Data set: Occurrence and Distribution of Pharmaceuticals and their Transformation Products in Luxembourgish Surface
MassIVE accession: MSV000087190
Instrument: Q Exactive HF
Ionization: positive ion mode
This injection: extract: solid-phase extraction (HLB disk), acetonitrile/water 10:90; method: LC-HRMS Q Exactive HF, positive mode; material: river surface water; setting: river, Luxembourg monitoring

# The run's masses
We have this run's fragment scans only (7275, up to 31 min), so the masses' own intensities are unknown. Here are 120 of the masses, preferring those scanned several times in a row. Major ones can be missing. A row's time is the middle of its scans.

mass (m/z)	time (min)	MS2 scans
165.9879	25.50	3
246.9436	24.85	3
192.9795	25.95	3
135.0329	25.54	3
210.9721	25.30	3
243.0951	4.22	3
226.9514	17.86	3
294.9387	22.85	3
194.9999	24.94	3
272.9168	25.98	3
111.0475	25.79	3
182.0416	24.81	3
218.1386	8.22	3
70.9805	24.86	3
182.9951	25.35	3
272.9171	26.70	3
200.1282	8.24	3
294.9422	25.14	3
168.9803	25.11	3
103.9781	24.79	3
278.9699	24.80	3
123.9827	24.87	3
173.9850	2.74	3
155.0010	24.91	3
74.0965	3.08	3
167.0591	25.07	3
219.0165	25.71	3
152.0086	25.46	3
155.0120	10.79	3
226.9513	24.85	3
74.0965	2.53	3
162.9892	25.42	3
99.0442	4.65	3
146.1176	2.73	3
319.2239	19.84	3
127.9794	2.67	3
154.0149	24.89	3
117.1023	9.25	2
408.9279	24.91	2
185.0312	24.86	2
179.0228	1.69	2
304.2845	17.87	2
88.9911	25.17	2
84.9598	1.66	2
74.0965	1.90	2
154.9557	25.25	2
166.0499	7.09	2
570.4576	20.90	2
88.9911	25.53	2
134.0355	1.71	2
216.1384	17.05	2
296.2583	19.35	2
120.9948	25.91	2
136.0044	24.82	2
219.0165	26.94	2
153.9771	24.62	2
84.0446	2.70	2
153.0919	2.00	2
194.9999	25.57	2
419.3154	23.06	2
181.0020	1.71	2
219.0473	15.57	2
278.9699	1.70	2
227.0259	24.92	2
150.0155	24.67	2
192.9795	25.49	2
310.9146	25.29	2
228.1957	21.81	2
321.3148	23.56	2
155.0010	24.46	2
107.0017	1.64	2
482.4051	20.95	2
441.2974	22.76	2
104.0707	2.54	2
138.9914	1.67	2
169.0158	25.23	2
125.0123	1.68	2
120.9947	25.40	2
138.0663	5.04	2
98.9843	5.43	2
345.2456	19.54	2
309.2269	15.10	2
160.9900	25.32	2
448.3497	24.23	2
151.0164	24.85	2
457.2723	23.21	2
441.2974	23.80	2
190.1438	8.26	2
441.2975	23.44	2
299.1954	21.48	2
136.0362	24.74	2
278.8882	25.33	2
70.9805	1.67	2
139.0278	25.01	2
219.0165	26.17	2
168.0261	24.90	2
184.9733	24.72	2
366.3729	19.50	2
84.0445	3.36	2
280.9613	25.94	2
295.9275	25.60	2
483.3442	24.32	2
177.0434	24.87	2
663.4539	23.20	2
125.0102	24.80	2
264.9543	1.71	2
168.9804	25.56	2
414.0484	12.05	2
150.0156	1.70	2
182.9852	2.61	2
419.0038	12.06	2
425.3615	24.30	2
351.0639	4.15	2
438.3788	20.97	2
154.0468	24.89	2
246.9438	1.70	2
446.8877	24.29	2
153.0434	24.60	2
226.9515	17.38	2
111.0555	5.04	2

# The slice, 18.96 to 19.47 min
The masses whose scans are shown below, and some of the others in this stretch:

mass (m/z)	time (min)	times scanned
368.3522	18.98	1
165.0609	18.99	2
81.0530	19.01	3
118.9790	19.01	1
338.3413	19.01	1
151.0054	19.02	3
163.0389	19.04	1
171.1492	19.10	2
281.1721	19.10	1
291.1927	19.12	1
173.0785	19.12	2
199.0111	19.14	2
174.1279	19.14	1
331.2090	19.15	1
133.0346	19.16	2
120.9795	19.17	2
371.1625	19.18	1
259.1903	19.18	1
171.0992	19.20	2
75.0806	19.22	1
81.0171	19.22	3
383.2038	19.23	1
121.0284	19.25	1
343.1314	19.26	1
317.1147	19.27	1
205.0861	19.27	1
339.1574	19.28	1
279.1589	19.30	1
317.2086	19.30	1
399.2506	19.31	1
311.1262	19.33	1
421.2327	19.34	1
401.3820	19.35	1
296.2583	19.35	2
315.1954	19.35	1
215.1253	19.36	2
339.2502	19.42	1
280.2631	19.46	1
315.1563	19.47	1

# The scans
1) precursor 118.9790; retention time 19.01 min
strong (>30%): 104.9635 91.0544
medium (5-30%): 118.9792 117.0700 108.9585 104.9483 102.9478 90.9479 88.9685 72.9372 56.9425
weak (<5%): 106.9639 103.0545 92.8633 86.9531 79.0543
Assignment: Neutral losses: C2H4 to 90.9479, C2H6O to 72.9372.

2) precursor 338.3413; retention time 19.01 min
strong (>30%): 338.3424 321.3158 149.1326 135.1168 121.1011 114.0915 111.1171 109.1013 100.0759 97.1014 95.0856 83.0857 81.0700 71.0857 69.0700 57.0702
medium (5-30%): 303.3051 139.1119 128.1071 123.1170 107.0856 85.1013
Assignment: Likely formula C22H43NO ([M+H]+, ion C22H44NO+). Confidence 0.95.
Peak assignments: 338.3424 precursor; 321.3158 C22H41O+ (loss of NH3); 303.3051 C22H39+ (loss of H2O + NH3); 149.1326 C11H17+; 139.1119 C9H15O+; 135.1168 C10H15+; 128.1071 C7H14NO+; 123.1170 C9H15+; 121.1011 C9H13+; 114.0915 C6H12NO+; 111.1171 C8H15+; 109.1013 C8H13+; 107.0856 C8H11+; 100.0759 C5H10NO+; 97.1014 C7H13+; 95.0856 C7H11+; 85.1013 C6H13+; 83.0857 C6H11+; 81.0700 C6H9+; 71.0857 C5H11+; 69.0700 C5H9+; 57.0702 C4H9+

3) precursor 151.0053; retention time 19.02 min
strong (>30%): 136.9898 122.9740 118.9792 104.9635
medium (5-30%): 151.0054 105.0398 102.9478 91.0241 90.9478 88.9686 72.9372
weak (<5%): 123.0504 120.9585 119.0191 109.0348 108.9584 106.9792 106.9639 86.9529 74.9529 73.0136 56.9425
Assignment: Probably not a sample metabolite as such: iron adduct ion, FeC3H11O3+. Confidence 0.97.

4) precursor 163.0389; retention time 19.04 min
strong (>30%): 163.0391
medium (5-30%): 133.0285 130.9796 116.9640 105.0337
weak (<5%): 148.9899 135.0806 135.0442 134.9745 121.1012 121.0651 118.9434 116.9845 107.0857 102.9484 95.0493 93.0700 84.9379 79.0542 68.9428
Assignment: Tentative composition C9H7O3+. Confidence 0.78.
Peak assignments: 163.0391 precursor; 135.0442 C8H7O2+ (loss of CO); 133.0285 C8H5O2+ (loss of CH2O); 105.0337 C7H5O+ (loss of C2H2O2)

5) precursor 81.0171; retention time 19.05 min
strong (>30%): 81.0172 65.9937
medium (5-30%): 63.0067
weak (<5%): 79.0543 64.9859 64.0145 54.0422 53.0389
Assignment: Neutral losses: H2O to 63.0067.

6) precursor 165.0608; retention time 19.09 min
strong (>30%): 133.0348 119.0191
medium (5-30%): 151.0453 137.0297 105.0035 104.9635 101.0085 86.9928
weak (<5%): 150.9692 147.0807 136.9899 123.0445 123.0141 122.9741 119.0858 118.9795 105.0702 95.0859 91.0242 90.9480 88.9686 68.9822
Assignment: Probably not a sample metabolite as such: magnesium adduct ion, MgC4H13O5+. Confidence 0.79.

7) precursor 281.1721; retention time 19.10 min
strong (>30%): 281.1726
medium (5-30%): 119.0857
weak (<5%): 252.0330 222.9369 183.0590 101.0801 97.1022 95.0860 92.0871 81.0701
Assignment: Likely formula C14H26O4 ([M+Na]+, ion C14H26NaO4+). This ion alone may not settle the call. Confidence 0.92.
Peak assignments: 281.1726 precursor; 119.0857 C9H11+; 97.1022 C7H13+; 95.0860 C7H11+; 81.0701 C6H9+

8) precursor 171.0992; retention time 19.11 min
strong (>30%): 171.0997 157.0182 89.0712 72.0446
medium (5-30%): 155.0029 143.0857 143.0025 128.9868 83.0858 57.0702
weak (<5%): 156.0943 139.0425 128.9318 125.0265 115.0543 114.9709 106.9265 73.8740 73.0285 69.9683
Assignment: Low-mass fragments fit 57.0702 C4H9+.

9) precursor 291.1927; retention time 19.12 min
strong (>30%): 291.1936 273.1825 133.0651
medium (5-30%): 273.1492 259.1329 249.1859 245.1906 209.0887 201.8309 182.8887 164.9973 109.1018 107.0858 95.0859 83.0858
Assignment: Tentative composition C16H28NaO3+. A better scan would help confirm this. Confidence 0.76.
Peak assignments: 291.1936 precursor; 273.1825 C16H26NaO2+ (loss of H2O); 249.1859 C16H25O2+; 133.0651 C9H9O+; 109.1018 C8H13+; 107.0858 C8H11+; 95.0859 C7H11+; 83.0858 C6H11+

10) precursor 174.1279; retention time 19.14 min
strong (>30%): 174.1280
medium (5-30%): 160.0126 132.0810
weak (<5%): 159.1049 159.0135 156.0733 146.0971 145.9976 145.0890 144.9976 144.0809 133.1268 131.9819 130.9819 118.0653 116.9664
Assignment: Likely formula C12H15N ([M+H]+, ion C12H16N+). Confidence 0.75.
Peak assignments: 174.1280 precursor; 159.1049 C11H13N+•; 146.0971 C10H12N+ (loss of C2H4); 145.0890 C10H11N+•; 144.0809 C10H10N+ (loss of C2H6); 132.0810 C9H10N+ (loss of C3H6); 118.0653 C8H8N+ (loss of C4H8)
Structure candidates for C12H15N [M+H]+, most likely first: 2,2,4-Trimethyl-1,2-dihydroquinoline, CC1=CC(C)(C)Nc2ccccc21 0.25; not listed 0.75

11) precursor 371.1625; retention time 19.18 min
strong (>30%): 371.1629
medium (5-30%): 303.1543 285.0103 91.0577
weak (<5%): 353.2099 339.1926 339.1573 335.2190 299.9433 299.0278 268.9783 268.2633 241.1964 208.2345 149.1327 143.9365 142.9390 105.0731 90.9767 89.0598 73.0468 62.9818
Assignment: Low-mass fragments fit 149.1327 C11H17+, 89.0598 C4H9O2+. Possible markers: 89.0598 (polyethylene glycol unit).

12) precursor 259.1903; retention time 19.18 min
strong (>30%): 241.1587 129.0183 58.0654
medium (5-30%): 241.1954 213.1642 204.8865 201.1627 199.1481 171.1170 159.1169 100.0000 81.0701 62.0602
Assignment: Appears at about the same time as scan 7, and the two masses fit one molecule, C14H26O4, as [M+Na]+ there and [M+H]+ here. That would make the ion C14H27O4+.

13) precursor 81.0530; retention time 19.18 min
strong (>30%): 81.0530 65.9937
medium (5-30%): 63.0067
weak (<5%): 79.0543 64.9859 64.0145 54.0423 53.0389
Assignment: Tentative composition C5H6N+. What was isolated is the M+1 isotope of that ion.

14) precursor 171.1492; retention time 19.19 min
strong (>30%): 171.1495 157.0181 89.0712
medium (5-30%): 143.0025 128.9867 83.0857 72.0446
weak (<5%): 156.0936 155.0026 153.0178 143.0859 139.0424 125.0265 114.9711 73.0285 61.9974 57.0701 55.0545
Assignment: Tentatively 3-Cyclohexyl-1,1-dimethylurea, CN(C)C(=O)NC1CCCCC1 (C9H18N2O, [M+H]+). Confidence 0.53.
Peak assignments: 171.1495 precursor; 89.0712 C3H9N2O+ (loss of C6H10); 83.0857 C6H11+ (loss of C3H8N2O); 72.0446 C3H6NO+ (loss of C6H13N); 57.0701 C4H9+
Structure candidates for C9H18N2O [M+H]+, most likely first: 3-Cyclohexyl-1,1-dimethylurea, CN(C)C(=O)NC1CCCCC1 0.53; not listed 0.47

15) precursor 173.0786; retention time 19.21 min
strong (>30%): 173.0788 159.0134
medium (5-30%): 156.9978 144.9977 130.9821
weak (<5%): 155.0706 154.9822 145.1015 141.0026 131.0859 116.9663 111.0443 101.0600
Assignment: Tentative composition C6H14NaO4+. This ion alone may not settle the call.

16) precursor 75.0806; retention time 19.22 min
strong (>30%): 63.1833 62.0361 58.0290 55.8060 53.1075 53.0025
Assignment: Likely formula C4H10O ([M+H]+, ion C4H11O+).

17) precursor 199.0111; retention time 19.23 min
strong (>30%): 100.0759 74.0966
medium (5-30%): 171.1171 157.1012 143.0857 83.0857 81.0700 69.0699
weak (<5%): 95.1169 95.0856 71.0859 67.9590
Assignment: Probably not a sample metabolite as such: nickel adduct ion, NiC4H13O5+. A better scan would help confirm this. Confidence 0.72.

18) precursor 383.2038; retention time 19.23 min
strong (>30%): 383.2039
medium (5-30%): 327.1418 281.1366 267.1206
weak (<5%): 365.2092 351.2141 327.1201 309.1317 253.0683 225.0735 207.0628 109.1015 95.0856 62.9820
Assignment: [M+Na]+ of C18H32O7, probably Tributyl citrate, CCCCOC(=O)CC(O)(CC(=O)OCCCC)C(=O)OCCCC. Confidence 0.88.
Peak assignments: 383.2039 precursor; 327.1418 C14H24NaO7+ (loss of C4H8); 281.1366 C13H22NaO5+; 267.1206 C12H20NaO5+; 253.0683 C10H14NaO6+; 207.0628 C9H12NaO4+
Structure candidates for C18H32O7 [M+Na]+, most likely first: Tributyl citrate, CCCCOC(=O)CC(O)(CC(=O)OCCCC)C(=O)OCCCC 0.88; tris(2-methylpropyl) 2-hydroxypropane-1,2,3-tricarboxylate, CC(C)COC(=O)CC(O)(CC(=O)OCC(C)C)C(=O)OCC(C)C 0.06; not listed 0.06

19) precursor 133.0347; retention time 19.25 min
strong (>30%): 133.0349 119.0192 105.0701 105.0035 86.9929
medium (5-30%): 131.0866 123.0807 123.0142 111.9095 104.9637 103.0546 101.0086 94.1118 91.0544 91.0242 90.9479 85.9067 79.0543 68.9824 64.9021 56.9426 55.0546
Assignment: Probably not a sample metabolite as such: magnesium adduct ion, MgC3H9O4+. Confidence 0.83.

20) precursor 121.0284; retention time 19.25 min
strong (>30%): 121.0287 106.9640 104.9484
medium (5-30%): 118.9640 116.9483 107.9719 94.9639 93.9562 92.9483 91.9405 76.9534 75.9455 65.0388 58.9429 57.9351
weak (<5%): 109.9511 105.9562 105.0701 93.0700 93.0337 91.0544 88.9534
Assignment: Tentative composition C7H5O2+. Much of the strong signal is not assigned to this ion.

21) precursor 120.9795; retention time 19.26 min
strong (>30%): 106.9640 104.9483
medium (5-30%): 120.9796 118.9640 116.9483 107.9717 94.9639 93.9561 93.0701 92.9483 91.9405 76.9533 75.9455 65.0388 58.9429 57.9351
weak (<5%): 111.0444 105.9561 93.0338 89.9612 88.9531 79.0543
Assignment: Likely inorganic or metal-containing ion. Confidence 0.80.

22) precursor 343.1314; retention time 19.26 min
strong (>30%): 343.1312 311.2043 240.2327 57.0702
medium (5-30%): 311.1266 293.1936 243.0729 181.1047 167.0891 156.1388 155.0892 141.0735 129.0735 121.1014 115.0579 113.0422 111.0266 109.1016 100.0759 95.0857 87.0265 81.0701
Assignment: Low-mass fragments fit 156.1388 C9H18NO+, 121.1014 C9H13+, 109.1016 C8H13+, 100.0759 C5H10NO+, 95.0857 C7H11+, 81.0701 C6H9+, 57.0702 C4H9+.

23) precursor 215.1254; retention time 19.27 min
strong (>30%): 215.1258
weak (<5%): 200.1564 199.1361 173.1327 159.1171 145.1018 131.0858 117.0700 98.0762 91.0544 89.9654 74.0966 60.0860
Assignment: Low-mass fragments fit 74.0966 C4H12N+.

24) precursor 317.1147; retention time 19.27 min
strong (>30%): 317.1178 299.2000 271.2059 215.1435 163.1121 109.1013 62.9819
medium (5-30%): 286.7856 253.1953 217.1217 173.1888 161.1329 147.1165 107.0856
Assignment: Tentative composition C16H22KO4+. This ion alone may not settle the call.

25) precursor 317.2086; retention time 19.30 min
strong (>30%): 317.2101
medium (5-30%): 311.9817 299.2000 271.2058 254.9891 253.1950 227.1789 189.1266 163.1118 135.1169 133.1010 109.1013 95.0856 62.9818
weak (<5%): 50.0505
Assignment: Tentative composition C18H30NaO3+. This ion alone may not settle the call.

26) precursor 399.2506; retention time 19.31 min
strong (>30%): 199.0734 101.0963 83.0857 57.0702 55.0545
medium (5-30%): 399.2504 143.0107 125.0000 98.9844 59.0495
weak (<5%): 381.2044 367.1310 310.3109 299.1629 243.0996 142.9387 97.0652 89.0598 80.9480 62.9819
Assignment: Putatively Tri(butoxyethyl)phosphate (C18H39O7P, [M+H]+): CCCCOCCOP(=O)(OCCOCCCC)OCCOCCCC.
Peak assignments: 399.2504 precursor; 299.1629 C12H28O6P+ (*OP(=O)(OCCOCCCC)OCCOCCCC); 243.0996 C8H20O6P+; 199.0734 C6H16O5P+; 143.0107 C2H8O5P+; 125.0000 C2H6O4P+; 101.0963 C6H13O+ (*CCOCCCC); 98.9844 H4O4P+; 89.0598 C4H9O2+; 83.0857 C6H11+; 59.0495 C3H7O+; 57.0702 C4H9+ (*CCCC); 55.0545 C4H7+

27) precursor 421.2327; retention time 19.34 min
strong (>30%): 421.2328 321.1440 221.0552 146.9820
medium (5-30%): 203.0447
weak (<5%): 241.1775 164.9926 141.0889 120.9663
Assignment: Comes out with scan 26, and together they fit one molecule, C18H39O7P, as [M+H]+ there and [M+Na]+ here. That would make the ion C18H39NaO7P+.
Peak assignments: 421.2328 precursor; 321.1440 C12H27NaO6P+; 221.0552 C6H15NaO5P+; 203.0447 C6H13NaO4P+; 146.9820 C2H5NaO4P+; 141.0889 C6H14NaO2+
Structure candidates for C18H39O7P [M+Na]+, most likely first: Tri(butoxyethyl)phosphate, CCCCOCCOP(=O)(OCCOCCCC)OCCOCCCC 0.17; not listed 0.83

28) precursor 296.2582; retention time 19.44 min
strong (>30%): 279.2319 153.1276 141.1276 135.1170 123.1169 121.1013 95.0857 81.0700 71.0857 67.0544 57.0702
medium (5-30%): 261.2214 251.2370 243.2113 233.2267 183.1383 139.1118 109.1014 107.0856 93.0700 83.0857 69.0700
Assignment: Composition C18H34NO2+; not identified further. Confidence 1.00.
Peak assignments: 279.2319 C18H31O2+ (loss of NH3); 261.2214 C18H29O+ (loss of H2O + NH3); 251.2370 C17H31O+ (loss of CH3NO); 243.2113 C18H27+ (loss of 2 H2O + NH3); 233.2267 C17H29+ (loss of CH5NO2); 183.1383 C11H19O2+; 153.1276 C10H17O+; 141.1276 C9H17O+; 139.1118 C9H15O+; 135.1170 C10H15+; 123.1169 C9H15+; 121.1013 C9H13+; 109.1014 C8H13+; 107.0856 C8H11+; 95.0857 C7H11+; 93.0700 C7H9+; 83.0857 C6H11+; 81.0700 C6H9+; 71.0857 C5H11+; 69.0700 C5H9+; 67.0544 C5H7+; 57.0702 C4H9+

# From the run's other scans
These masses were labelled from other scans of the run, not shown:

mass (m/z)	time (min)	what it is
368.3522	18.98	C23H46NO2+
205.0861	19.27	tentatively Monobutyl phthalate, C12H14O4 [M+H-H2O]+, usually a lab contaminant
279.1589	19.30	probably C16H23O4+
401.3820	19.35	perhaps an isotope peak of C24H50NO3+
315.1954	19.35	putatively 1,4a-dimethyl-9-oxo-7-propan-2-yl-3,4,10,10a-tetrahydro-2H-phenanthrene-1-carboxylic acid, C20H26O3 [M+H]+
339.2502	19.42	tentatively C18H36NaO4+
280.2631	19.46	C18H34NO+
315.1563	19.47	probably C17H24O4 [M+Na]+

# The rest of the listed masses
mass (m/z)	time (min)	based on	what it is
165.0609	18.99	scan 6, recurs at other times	probably a magnesium adduct ion (perhaps background, or a peak's tail)
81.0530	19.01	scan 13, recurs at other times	perhaps an isotope peak of C5H6N+ (perhaps background, or a peak's tail)
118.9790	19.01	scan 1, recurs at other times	unassigned (perhaps background, or a peak's tail)
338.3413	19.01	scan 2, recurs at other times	probably C22H43NO [M+H]+ (perhaps background, or a peak's tail)
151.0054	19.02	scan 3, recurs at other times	probably an iron adduct ion (perhaps background, or a peak's tail)
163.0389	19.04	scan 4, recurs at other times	tentatively C9H7O3+ (perhaps background, or a peak's tail)
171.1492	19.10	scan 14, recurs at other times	tentatively 3-Cyclohexyl-1,1-dimethylurea, C9H18N2O [M+H]+ (perhaps background, or a peak's tail)
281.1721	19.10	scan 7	probably C14H26O4 [M+Na]+
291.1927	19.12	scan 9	tentatively C16H28NaO3+
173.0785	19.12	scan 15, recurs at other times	tentatively C6H14NaO4+ (perhaps background, or a peak's tail)
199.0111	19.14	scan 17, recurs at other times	probably a nickel adduct ion (perhaps background, or a peak's tail)
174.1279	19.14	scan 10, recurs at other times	probably C12H15N [M+H]+ (perhaps background, or a peak's tail)
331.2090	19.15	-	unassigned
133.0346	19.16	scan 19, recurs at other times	probably a magnesium adduct ion (perhaps background, or a peak's tail)
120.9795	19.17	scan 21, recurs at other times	probably an inorganic or metal-containing ion (perhaps background, or a peak's tail)
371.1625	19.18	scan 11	unassigned
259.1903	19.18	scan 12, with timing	probably [M+H]+ of the molecule that gives 281.1721 (C14H26O4)
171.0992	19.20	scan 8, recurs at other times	unassigned (perhaps background, or a peak's tail)
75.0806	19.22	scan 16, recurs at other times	probably C4H10O [M+H]+ (perhaps background, or a peak's tail)
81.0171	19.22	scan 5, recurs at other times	unassigned (perhaps background, or a peak's tail)
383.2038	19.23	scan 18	likely Tributyl citrate, C18H32O7 [M+Na]+, usually a lab contaminant
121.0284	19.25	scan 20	tentatively C7H5O2+ (the spectrum may be mixed)
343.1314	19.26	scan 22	unassigned
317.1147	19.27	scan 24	tentatively C16H22KO4+
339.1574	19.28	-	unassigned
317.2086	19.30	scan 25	tentatively C18H30NaO3+
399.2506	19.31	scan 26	putatively Tri(butoxyethyl)phosphate, C18H39O7P [M+H]+, usually a lab contaminant
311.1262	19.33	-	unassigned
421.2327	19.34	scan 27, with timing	probably [M+Na]+ of the molecule that gives 399.2506 (putatively Tri(butoxyethyl)phosphate), usually a lab contaminant
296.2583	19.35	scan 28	C18H34NO2+
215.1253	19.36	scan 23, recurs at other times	unassigned (perhaps background, or a peak's tail)

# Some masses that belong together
- At 19.10 min, 2 masses probably come from one molecule, C14H26O4: 281.1721 [M+Na]+ and 259.1903 [M+H]+.
- At 19.31 min, 2 masses probably come from one molecule, putatively Tri(butoxyethyl)phosphate (C18H39O7P), usually a lab contaminant: 399.2506 [M+H]+ and 421.2327 [M+Na]+.